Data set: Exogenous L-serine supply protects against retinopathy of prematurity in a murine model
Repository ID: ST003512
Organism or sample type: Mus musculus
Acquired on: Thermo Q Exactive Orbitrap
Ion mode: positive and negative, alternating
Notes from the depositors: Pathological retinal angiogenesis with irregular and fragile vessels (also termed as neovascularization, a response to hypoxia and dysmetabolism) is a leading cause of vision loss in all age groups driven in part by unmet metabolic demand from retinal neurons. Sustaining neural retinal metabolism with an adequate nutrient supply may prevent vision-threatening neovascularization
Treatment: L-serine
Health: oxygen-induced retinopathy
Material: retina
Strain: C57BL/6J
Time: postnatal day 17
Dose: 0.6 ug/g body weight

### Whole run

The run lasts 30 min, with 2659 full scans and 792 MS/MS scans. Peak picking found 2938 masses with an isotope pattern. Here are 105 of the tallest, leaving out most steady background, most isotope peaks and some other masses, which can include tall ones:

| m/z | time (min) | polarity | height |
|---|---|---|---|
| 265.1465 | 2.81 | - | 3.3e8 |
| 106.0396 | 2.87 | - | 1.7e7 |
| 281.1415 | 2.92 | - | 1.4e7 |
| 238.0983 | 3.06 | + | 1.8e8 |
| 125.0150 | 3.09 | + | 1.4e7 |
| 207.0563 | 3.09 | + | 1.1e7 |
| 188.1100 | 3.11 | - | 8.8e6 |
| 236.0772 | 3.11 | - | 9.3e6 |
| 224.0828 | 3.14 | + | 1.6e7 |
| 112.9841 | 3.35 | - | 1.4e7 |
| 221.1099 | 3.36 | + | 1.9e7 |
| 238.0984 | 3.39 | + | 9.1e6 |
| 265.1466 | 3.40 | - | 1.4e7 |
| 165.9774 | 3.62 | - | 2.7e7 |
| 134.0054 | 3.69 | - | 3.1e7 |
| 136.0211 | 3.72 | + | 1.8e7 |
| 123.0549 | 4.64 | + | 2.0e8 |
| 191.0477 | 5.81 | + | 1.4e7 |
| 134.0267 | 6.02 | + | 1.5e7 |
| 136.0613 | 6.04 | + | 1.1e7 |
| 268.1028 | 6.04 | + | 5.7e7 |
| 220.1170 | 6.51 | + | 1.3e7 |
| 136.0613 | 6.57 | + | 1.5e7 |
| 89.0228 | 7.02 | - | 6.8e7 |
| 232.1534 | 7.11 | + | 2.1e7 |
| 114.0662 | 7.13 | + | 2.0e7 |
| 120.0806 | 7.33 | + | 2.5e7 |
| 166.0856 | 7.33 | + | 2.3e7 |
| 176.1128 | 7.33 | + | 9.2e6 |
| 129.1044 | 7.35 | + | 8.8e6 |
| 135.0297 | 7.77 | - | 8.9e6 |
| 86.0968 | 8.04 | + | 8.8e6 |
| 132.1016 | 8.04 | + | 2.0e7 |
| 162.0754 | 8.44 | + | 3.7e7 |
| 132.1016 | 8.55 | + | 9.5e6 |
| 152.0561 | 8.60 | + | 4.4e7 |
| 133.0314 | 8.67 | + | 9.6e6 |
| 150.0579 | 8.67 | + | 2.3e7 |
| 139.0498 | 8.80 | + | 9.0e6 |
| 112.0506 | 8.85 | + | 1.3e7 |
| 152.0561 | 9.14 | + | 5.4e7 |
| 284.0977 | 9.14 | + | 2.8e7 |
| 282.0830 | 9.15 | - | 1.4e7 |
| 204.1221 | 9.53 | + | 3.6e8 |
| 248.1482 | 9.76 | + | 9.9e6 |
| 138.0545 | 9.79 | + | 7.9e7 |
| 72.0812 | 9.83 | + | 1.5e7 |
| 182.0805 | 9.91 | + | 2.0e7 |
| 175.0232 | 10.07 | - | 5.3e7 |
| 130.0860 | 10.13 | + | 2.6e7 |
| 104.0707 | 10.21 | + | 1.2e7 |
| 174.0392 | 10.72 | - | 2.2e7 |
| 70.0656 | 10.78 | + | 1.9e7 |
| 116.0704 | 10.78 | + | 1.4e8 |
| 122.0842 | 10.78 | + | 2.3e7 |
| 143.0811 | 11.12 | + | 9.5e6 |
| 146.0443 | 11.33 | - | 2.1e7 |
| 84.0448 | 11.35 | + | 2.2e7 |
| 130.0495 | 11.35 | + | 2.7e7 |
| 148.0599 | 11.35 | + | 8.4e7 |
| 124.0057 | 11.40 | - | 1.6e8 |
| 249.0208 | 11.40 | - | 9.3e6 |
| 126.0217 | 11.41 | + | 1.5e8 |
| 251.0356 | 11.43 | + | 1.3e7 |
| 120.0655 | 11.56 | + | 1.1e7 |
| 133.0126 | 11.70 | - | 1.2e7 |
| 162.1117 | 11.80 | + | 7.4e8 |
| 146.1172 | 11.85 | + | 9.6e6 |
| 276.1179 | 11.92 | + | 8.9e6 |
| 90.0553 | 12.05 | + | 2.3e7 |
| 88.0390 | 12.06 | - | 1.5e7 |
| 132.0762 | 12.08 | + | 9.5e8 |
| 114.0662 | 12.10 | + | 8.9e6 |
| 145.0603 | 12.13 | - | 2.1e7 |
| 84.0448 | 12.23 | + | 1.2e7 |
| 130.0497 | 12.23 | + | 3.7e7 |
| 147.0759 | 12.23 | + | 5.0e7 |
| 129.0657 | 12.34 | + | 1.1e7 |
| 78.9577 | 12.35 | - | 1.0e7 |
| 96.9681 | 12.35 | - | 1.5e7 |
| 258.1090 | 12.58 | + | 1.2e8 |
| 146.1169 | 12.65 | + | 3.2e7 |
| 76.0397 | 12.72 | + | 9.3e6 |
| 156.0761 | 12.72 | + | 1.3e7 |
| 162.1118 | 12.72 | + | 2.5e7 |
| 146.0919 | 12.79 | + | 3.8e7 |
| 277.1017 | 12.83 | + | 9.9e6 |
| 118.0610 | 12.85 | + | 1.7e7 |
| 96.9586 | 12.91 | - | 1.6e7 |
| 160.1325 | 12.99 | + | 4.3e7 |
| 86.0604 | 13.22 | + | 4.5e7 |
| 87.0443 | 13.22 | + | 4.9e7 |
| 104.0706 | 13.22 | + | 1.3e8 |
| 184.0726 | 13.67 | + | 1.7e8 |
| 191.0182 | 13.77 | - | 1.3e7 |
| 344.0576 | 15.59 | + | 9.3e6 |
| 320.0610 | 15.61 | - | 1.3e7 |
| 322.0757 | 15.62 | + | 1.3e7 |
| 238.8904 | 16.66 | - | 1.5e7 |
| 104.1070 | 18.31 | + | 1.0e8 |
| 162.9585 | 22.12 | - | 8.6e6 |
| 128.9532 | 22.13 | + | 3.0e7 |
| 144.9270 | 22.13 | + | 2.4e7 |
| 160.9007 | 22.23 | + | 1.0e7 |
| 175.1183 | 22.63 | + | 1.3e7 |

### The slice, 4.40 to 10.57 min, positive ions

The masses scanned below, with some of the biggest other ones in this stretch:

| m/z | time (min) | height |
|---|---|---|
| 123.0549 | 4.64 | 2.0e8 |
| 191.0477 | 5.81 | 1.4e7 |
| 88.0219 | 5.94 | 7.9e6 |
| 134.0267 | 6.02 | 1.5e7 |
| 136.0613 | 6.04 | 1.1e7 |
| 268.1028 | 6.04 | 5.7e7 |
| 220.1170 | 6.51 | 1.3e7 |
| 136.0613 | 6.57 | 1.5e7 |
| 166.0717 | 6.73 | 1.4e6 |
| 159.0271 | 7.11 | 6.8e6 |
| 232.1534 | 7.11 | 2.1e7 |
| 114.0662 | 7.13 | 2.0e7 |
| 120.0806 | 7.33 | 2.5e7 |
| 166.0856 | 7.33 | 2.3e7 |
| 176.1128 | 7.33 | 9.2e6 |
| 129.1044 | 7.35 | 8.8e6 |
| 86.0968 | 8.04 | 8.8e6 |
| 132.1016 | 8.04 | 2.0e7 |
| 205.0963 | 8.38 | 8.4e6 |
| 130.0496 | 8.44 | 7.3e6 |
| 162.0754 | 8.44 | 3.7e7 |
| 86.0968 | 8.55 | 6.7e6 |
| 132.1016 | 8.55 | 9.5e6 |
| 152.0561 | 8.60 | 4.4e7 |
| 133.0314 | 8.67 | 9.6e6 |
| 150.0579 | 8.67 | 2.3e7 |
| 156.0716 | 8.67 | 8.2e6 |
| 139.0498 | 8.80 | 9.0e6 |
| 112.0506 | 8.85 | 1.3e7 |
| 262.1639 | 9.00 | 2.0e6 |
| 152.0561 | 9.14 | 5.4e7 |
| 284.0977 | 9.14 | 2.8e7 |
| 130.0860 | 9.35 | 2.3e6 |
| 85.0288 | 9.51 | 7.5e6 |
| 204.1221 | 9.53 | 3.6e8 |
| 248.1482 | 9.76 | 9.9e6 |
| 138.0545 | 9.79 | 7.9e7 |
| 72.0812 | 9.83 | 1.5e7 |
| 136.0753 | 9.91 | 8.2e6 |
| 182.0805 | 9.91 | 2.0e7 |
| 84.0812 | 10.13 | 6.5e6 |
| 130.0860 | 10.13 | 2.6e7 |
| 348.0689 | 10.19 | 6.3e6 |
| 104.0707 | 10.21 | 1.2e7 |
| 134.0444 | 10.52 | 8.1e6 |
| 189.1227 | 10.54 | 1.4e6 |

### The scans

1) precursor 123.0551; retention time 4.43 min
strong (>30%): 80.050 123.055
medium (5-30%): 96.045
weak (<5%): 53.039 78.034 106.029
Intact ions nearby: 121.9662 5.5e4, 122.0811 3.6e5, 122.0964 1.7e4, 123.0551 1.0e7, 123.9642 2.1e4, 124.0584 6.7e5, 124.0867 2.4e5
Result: Nicotinamide, C6H6N2O, [M+H]+, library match (level 2). SMILES C(N)(=O)c1cccnc1.
Peaks:
  m/z 53.039 C4H5+
  m/z 78.034 C5H4N+
  m/z 80.050 C5H6N+
  m/z 96.045 C5H6NO+
  m/z 106.029 C6H4NO+
  m/z 123.055 precursor

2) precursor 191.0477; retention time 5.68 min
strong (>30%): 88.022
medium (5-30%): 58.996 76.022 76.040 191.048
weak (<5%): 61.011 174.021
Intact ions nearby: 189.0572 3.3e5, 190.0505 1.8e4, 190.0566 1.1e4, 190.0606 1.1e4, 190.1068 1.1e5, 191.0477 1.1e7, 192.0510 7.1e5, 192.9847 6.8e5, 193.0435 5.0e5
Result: C6H11N2O3S+; most likely C6H10N2O3S as [M+H]+. No structure assigned. Estimated probability 1.00.
Peaks:
  m/z 58.996 C2H3S+
  m/z 76.022 C2H6NS+
  m/z 76.040 C2H6NO2+
  m/z 88.022 C3H6NS+
  m/z 174.021 C6H8NO3S+
  m/z 191.048 precursor
Chance of each structure for C6H10N2O3S [M+H]+:
  2-[[(4R)-1,3-thiazolidine-4-carbonyl]amino]acetic acid, O=C(O)CNC(=O)C1CSCN1 (in silico) (0.19)
  not listed (0.81)

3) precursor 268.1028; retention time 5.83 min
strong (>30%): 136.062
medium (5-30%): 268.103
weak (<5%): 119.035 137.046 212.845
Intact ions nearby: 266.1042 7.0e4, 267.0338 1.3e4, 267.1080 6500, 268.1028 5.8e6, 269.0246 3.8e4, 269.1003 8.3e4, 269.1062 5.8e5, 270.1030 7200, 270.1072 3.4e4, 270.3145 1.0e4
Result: Neutral formula C10H13N5O4 ([M+H]+); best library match Adenosine, SMILES Nc1ncnc2c1ncn2C1OC(CO)C(O)C1O.
Peaks:
  m/z 119.035 C5H3N4+
  m/z 136.062 C5H6N5+ protonated adenine
  m/z 137.046 C5H5N4O+
  m/z 268.103 precursor

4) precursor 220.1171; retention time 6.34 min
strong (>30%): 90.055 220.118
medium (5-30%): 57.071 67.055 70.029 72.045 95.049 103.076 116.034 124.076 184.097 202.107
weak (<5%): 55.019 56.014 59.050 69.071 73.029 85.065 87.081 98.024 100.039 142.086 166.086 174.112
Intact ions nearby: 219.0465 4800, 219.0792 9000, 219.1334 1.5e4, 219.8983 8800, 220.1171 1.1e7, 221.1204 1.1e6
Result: pantothenic acid, C9H17NO5, [M+H]+, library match (level 2). SMILES CC(C)(CO)C(O)C(=O)NCCC(=O)O.
Peaks:
  m/z 57.071 C4H9+
  m/z 59.050 C3H7O+
  m/z 67.055 C5H7+
  m/z 69.071 C5H9+
  m/z 70.029 C3H4NO+
  m/z 72.045 C3H6NO+
  m/z 73.029 C3H5O2+
  m/z 85.065 C5H9O+
  m/z 87.081 C5H11O+
  m/z 90.055 C3H8NO2+
  m/z 95.049 C6H7O+
  m/z 98.024 C4H4NO2+
  m/z 100.039 C4H6NO2+
  m/z 103.076 C5H11O2+ (*C(O)C(C)(C)CO)
  m/z 116.034 C4H6NO3+ (*C(=O)NCCC(=O)O)
  m/z 124.076 C7H10NO+
  m/z 142.086 C7H12NO2+
  m/z 166.086 C9H12NO2+
  m/z 174.112 C8H16NO3+
  m/z 184.097 C9H14NO3+
  m/z 202.107 C9H16NO4+
  m/z 220.118 precursor

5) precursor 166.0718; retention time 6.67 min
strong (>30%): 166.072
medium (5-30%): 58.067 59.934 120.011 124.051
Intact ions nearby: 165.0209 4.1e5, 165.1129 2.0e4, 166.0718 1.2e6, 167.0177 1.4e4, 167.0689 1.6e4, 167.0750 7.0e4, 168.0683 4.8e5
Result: Ion formula probably C6H8N5O+.

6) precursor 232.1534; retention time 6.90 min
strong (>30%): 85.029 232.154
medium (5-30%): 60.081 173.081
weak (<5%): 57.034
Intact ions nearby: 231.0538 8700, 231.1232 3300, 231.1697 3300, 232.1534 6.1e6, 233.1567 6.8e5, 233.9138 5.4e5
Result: C11H22NO4, seen as [M]+: CAR 4:0. The spectrum gives chain length, not branching or attachment site.
Peaks:
  m/z 57.034 C3H5O+
  m/z 60.081 C3H10N+
  m/z 85.029 C4H5O2+
  m/z 173.081 C8H13O4+
  m/z 232.154 precursor

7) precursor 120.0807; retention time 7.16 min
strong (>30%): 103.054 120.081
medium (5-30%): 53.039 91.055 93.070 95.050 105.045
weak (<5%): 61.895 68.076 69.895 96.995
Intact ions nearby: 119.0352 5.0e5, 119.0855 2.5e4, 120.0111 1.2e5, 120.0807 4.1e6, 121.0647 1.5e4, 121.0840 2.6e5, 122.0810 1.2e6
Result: Composition C8H10N+; not identified further. Possibly formed in the source. Estimated probability 1.00.
Peaks:
  m/z 53.039 C4H5+
  m/z 91.055 C7H7+
  m/z 93.070 C7H9+
  m/z 103.054 C8H7+
  m/z 120.081 precursor

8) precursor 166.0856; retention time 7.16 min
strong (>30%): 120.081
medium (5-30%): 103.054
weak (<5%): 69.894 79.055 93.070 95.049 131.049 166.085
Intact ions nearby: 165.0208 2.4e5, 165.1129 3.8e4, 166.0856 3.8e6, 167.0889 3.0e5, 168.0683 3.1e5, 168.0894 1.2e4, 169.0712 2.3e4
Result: [M+H]+, C9H11NO2, NC(Cc1ccccc1)C(=O)O, Phenylalanine [level 2].
Peaks:
  m/z 79.055 C6H7+
  m/z 93.070 C7H9+
  m/z 95.049 C6H7O+
  m/z 103.054 C8H7+
  m/z 120.081 C8H10N+
  m/z 131.049 C9H7O+
  m/z 166.085 precursor

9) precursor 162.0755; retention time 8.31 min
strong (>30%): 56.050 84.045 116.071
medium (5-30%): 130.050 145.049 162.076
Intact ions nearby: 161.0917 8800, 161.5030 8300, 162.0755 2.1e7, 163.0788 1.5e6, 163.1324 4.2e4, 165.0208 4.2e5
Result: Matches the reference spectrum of Glutamic acid gamma methyl ester. Formula C6H11NO4, ion [M+H]+, structure COC(=O)CCC(N)C(=O)O. Stereochemistry is not determined.
Peaks:
  m/z 56.050 C3H6N+
  m/z 84.045 C4H6NO+
  m/z 116.071 C5H10NO2+
  m/z 130.050 C5H8NO3+
  m/z 145.049 C6H9O4+
  m/z 162.076 precursor

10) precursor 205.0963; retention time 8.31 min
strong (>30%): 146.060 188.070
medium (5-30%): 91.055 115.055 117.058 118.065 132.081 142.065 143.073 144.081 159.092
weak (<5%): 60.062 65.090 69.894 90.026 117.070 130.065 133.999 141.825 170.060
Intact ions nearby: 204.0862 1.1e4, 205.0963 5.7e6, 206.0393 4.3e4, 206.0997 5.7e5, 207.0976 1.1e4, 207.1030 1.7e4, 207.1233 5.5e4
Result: Tryptophan, C11H12N2O2, [M+H]+, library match (level 2). SMILES c1cccc2[nH]cc(CC(N)C(=O)O)c12.
Peaks:
  m/z 91.055 C7H7+
  m/z 115.055 C9H7+
  m/z 117.070 C9H9+
  m/z 118.065 C8H8N+ (*c1c[nH]c2ccccc12)
  m/z 130.065 C9H8N+ indolylmethyl (quinolinium)
  m/z 132.081 C9H10N+ (*Cc1c[nH]c2ccccc12)
  m/z 142.065 C10H8N+
  m/z 144.081 C10H10N+
  m/z 146.060 C9H8NO+
  m/z 159.092 C10H11N2+ tryptophan immonium
  m/z 170.060 C11H8NO+
  m/z 188.070 C11H10NO2+

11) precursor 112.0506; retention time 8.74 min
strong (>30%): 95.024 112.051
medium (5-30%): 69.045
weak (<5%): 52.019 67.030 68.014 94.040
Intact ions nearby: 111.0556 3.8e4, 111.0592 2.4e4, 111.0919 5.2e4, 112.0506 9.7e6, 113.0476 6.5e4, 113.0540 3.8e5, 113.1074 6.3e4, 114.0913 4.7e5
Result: C4H5N3O, seen as [M+H]+. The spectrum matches Cytosine, N=c1ccnc(O)[nH]1 (MSI level 2).
Peaks:
  m/z 67.030 C3H3N2+
  m/z 68.014 C3H2NO+
  m/z 69.045 C3H5N2+
  m/z 94.040 C4H4N3+
  m/z 95.024 C4H3N2O+
  m/z 112.051 precursor

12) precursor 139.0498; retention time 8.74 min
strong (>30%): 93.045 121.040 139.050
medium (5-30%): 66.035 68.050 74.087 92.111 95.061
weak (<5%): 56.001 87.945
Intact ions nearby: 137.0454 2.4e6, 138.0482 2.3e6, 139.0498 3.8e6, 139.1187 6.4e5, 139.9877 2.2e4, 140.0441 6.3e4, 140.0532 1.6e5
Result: C6H6N2O2, seen as [M+H]+. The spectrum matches Urocanic acid, O=C(O)C=Cc1cnc[nH]1 (MSI level 2).
Peaks:
  m/z 66.035 C4H4N+
  m/z 68.050 C4H6N+
  m/z 93.045 C5H5N2+
  m/z 95.061 C5H7N2+
  m/z 121.040 C6H5N2O+
  m/z 139.050 precursor

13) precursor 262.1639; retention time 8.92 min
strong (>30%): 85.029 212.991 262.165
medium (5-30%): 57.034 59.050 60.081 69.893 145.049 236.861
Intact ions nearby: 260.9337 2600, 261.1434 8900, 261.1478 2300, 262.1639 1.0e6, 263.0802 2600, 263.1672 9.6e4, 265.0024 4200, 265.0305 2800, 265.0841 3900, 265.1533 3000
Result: acylcarnitine; CAR 5:0;O; C12H23NO5; [M+H]+.
Peaks:
  m/z 57.034 C3H5O+
  m/z 59.050 C3H7O+
  m/z 60.081 C3H10N+
  m/z 85.029 C4H5O2+
  m/z 145.049 C6H9O4+
  m/z 262.165 precursor

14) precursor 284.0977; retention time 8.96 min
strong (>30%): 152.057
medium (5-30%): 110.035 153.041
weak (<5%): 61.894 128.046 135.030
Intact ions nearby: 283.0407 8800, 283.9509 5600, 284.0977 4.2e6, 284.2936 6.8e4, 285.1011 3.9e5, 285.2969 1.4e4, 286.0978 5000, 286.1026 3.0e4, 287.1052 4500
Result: C10H14N5O5+; most likely C10H13N5O5 as [M+H]+. No structure assigned. Estimated probability 1.00.
Peaks:
  m/z 110.035 C4H4N3O+
  m/z 152.057 C5H6N5O+
  m/z 153.041 C5H5N4O2+
Chance of each structure for C10H13N5O5 [M+H]+:
  Guanosine, Nc1nc2c(ncn2C2OC(CO)C(O)C2O)c(=O)[nH]1 (0.43)
  not listed (0.57)

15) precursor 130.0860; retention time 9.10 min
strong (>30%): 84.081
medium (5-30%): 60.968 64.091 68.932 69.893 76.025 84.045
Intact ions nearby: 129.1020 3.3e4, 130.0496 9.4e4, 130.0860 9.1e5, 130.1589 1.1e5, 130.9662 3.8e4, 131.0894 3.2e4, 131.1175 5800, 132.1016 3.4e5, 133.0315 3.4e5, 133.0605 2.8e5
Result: C6H12NO2+; most likely C6H11NO2 as [M+H]+. No structure assigned. Estimated probability 0.95.
Peaks:
  m/z 84.045 C4H6NO+
  m/z 84.081 C5H10N+
Chance of each structure for C6H11NO2 [M+H]+:
  cycloleucine, NC1(C(=O)O)CCCC1 (0.46)
  not listed (0.54)

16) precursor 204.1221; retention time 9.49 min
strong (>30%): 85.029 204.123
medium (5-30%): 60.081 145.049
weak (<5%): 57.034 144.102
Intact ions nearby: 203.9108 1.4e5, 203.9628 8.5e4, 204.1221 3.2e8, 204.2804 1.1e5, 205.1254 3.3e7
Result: Level 2: Acetylcarnitine | C9H17NO4 | [M+H]+ | CC(=O)OC(CC(=O)[O-])C[N+](C)(C)C.
Peaks:
  m/z 57.034 C3H5O+
  m/z 60.081 C3H10N+ protonated trimethylamine
  m/z 85.029 C4H5O2+ acylcarnitine marker
  m/z 144.102 C7H14NO2+
  m/z 145.049 C6H9O4+
  m/z 204.123 precursor

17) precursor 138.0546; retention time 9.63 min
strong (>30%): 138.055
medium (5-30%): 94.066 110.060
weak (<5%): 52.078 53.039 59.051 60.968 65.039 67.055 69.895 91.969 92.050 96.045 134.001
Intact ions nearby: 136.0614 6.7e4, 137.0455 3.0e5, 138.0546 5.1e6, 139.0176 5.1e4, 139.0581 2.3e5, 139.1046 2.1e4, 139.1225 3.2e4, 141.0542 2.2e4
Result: Composition C7H8NO2+; not identified further. Estimated probability 1.00.
Peaks:
  m/z 53.039 C4H5+
  m/z 65.039 C5H5+
  m/z 67.055 C5H7+
  m/z 92.050 C6H6N+
  m/z 94.066 C6H8N+
  m/z 96.045 C5H6NO+
  m/z 110.060 C6H8NO+
  m/z 138.055 precursor

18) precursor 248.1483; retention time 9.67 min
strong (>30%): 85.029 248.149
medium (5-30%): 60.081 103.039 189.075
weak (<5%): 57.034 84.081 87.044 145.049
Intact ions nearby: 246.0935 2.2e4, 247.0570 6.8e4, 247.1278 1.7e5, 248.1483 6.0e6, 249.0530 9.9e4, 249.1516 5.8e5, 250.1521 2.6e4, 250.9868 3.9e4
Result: Lipid CAR 4:0;O (C11H21NO5, [M+H]+), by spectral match. Only the carbons, unsaturation and extra oxygens of the chain are known.
Peaks:
  m/z 60.081 C3H10N+
  m/z 85.029 C4H5O2+
  m/z 103.039 C4H7O3+
  m/z 189.075 C8H13O5+
  m/z 248.149 precursor

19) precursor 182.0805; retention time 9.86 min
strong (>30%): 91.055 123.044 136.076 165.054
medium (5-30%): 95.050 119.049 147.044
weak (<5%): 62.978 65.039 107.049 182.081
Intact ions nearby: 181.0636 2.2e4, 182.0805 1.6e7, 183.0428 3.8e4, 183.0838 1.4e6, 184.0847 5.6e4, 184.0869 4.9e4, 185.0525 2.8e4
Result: Level 2: Tyrosine | C9H11NO3 | [M+H]+ | NC(Cc1ccc(O)cc1)C(=O)O No standard was run, so an isomer is possible.
Peaks:
  m/z 65.039 C5H5+
  m/z 91.055 C7H7+
  m/z 95.050 C6H7O+
  m/z 107.049 C7H7O+
  m/z 119.049 C8H7O+
  m/z 123.044 C7H7O2+
  m/z 136.076 C8H10NO+
  m/z 147.044 C9H7O2+
  m/z 165.054 C9H9O3+
  m/z 182.081 precursor

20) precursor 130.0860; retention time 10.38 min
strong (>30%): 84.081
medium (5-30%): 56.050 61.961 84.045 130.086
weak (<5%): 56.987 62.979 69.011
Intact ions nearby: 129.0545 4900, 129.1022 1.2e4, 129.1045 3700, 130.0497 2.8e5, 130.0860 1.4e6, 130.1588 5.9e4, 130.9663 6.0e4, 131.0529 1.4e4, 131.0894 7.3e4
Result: Tentatively Pipecolic acid, O=C(O)C1CCCCN1 (C6H11NO2, [M+H]+). Estimated probability 0.68. Class: Carboxylic acids and derivatives.
Peaks:
  m/z 56.050 C3H6N+
  m/z 84.045 C4H6NO+
  m/z 84.081 C5H10N+
  m/z 130.086 precursor
Chance of each structure for C6H11NO2 [M+H]+:
  Pipecolic acid, O=C(O)C1CCCCN1 (0.68)
  not listed (0.32)

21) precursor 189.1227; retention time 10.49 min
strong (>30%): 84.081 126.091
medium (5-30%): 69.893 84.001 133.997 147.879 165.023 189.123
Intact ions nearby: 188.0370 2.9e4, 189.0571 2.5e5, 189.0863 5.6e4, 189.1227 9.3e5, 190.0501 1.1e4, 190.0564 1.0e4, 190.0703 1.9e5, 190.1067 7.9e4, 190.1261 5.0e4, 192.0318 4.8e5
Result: C8H17N2O3+; most likely C8H16N2O3 as [M+H]+. No structure assigned. Estimated probability 0.70.
Peaks:
  m/z 84.081 C5H10N+
  m/z 126.091 C7H12NO+
  m/z 189.123 precursor
Chance of each structure for C8H16N2O3 [M+H]+:
  N-alpha-acetyllysine, CC(=O)NC(CCCCN)C(=O)O (0.47)
  not listed (0.53)

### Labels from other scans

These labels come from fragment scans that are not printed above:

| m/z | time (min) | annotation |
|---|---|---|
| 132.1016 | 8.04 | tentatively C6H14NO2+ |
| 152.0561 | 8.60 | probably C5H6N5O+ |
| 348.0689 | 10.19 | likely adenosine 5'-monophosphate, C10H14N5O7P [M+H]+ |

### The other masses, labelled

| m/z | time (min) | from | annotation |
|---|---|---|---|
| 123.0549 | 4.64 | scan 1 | putatively Nicotinamide, C6H6N2O [M+H]+ |
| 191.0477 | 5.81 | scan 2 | probably C6H10N2O3S [M+H]+ |
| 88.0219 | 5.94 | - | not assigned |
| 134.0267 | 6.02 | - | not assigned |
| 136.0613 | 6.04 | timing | probably an in-source fragment of the molecule that gives 268.1028 (putatively Adenosine) |
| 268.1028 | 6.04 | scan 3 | putatively Adenosine, C10H13N5O4 [M+H]+ |
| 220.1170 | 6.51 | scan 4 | putatively pantothenic acid, C9H17NO5 [M+H]+ |
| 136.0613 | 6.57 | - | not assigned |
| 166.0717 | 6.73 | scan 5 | tentatively C6H8N5O+ |
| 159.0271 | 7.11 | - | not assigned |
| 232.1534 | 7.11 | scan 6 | putatively CAR 4:0, C11H22NO4 [M]+ |
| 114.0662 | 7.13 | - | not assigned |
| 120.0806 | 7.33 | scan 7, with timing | C8H10N+, probably an in-source fragment of the molecule that gives 166.0856 (putatively Phenylalanine) |
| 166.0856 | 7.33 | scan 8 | putatively Phenylalanine, C9H11NO2 [M+H]+ |
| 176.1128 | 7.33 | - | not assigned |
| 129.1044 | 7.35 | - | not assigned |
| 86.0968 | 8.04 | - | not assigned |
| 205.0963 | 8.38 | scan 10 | putatively Tryptophan, C11H12N2O2 [M+H]+ |
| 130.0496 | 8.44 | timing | probably an in-source fragment of the molecule that gives 162.0754 (putatively Glutamic acid gamma methyl ester) |
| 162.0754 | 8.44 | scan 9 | putatively Glutamic acid gamma methyl ester, C6H11NO4 [M+H]+ |
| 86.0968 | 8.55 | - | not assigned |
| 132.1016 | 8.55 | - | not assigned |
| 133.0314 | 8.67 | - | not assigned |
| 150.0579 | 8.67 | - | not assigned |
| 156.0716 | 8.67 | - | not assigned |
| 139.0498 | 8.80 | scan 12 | putatively Urocanic acid, C6H6N2O2 [M+H]+ |
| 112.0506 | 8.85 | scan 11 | putatively Cytosine, C4H5N3O [M+H]+ |
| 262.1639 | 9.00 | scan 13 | CAR 5:0;O, C12H23NO5 [M+H]+ |
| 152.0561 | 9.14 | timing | probably an in-source fragment of the molecule that gives 284.0977 (C10H13N5O5) |
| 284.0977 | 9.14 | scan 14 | probably C10H13N5O5 [M+H]+ |
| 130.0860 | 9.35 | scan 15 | probably C6H11NO2 [M+H]+ |
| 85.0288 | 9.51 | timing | probably an in-source fragment of the molecule that gives 204.1221 (putatively Acetylcarnitine) |
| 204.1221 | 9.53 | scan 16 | putatively Acetylcarnitine, C9H17NO4 [M+H]+ |
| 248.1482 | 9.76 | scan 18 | putatively CAR 4:0;O, C11H21NO5 [M+H]+ |
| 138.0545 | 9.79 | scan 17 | C7H8NO2+ |
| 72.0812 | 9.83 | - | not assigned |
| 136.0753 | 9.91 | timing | probably an in-source fragment of the molecule that gives 182.0805 (putatively Tyrosine) |
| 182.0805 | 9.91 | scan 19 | putatively Tyrosine, C9H11NO3 [M+H]+ |
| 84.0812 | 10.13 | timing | probably an in-source fragment of the molecule that gives 130.0860 (tentatively Pipecolic acid) |
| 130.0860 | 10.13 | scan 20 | tentatively Pipecolic acid, C6H11NO2 [M+H]+ |
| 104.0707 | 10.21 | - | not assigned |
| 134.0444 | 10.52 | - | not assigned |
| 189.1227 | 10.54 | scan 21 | probably C8H16N2O3 [M+H]+ |

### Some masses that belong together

- At 6.04 min, 2 masses probably come from one molecule, putatively Adenosine (C10H13N5O4): 268.1028 [M+H]+ and 136.0613 fragment.
- At 7.33 min, 2 masses probably come from one molecule, putatively Phenylalanine (C9H11NO2): 166.0856 [M+H]+ and 120.0806 fragment.
- At 8.44 min, 2 masses probably come from one molecule, putatively Glutamic acid gamma methyl ester (C6H11NO4): 162.0754 [M+H]+ and 130.0496 fragment.
- At 9.14 min, 2 masses probably come from one molecule, C10H13N5O5: 284.0977 [M+H]+ and 152.0561 fragment.
- At 9.53 min, 2 masses probably come from one molecule, putatively Acetylcarnitine (C9H17NO4): 204.1221 [M+H]+ and 85.0288 fragment.
- At 9.91 min, 2 masses probably come from one molecule, putatively Tyrosine (C9H11NO3): 182.0805 [M+H]+ and 136.0753 fragment.
- At 10.13 min, 2 masses probably come from one molecule, tentatively Pipecolic acid (C6H11NO2): 130.0860 [M+H]+ and 84.0812 fragment.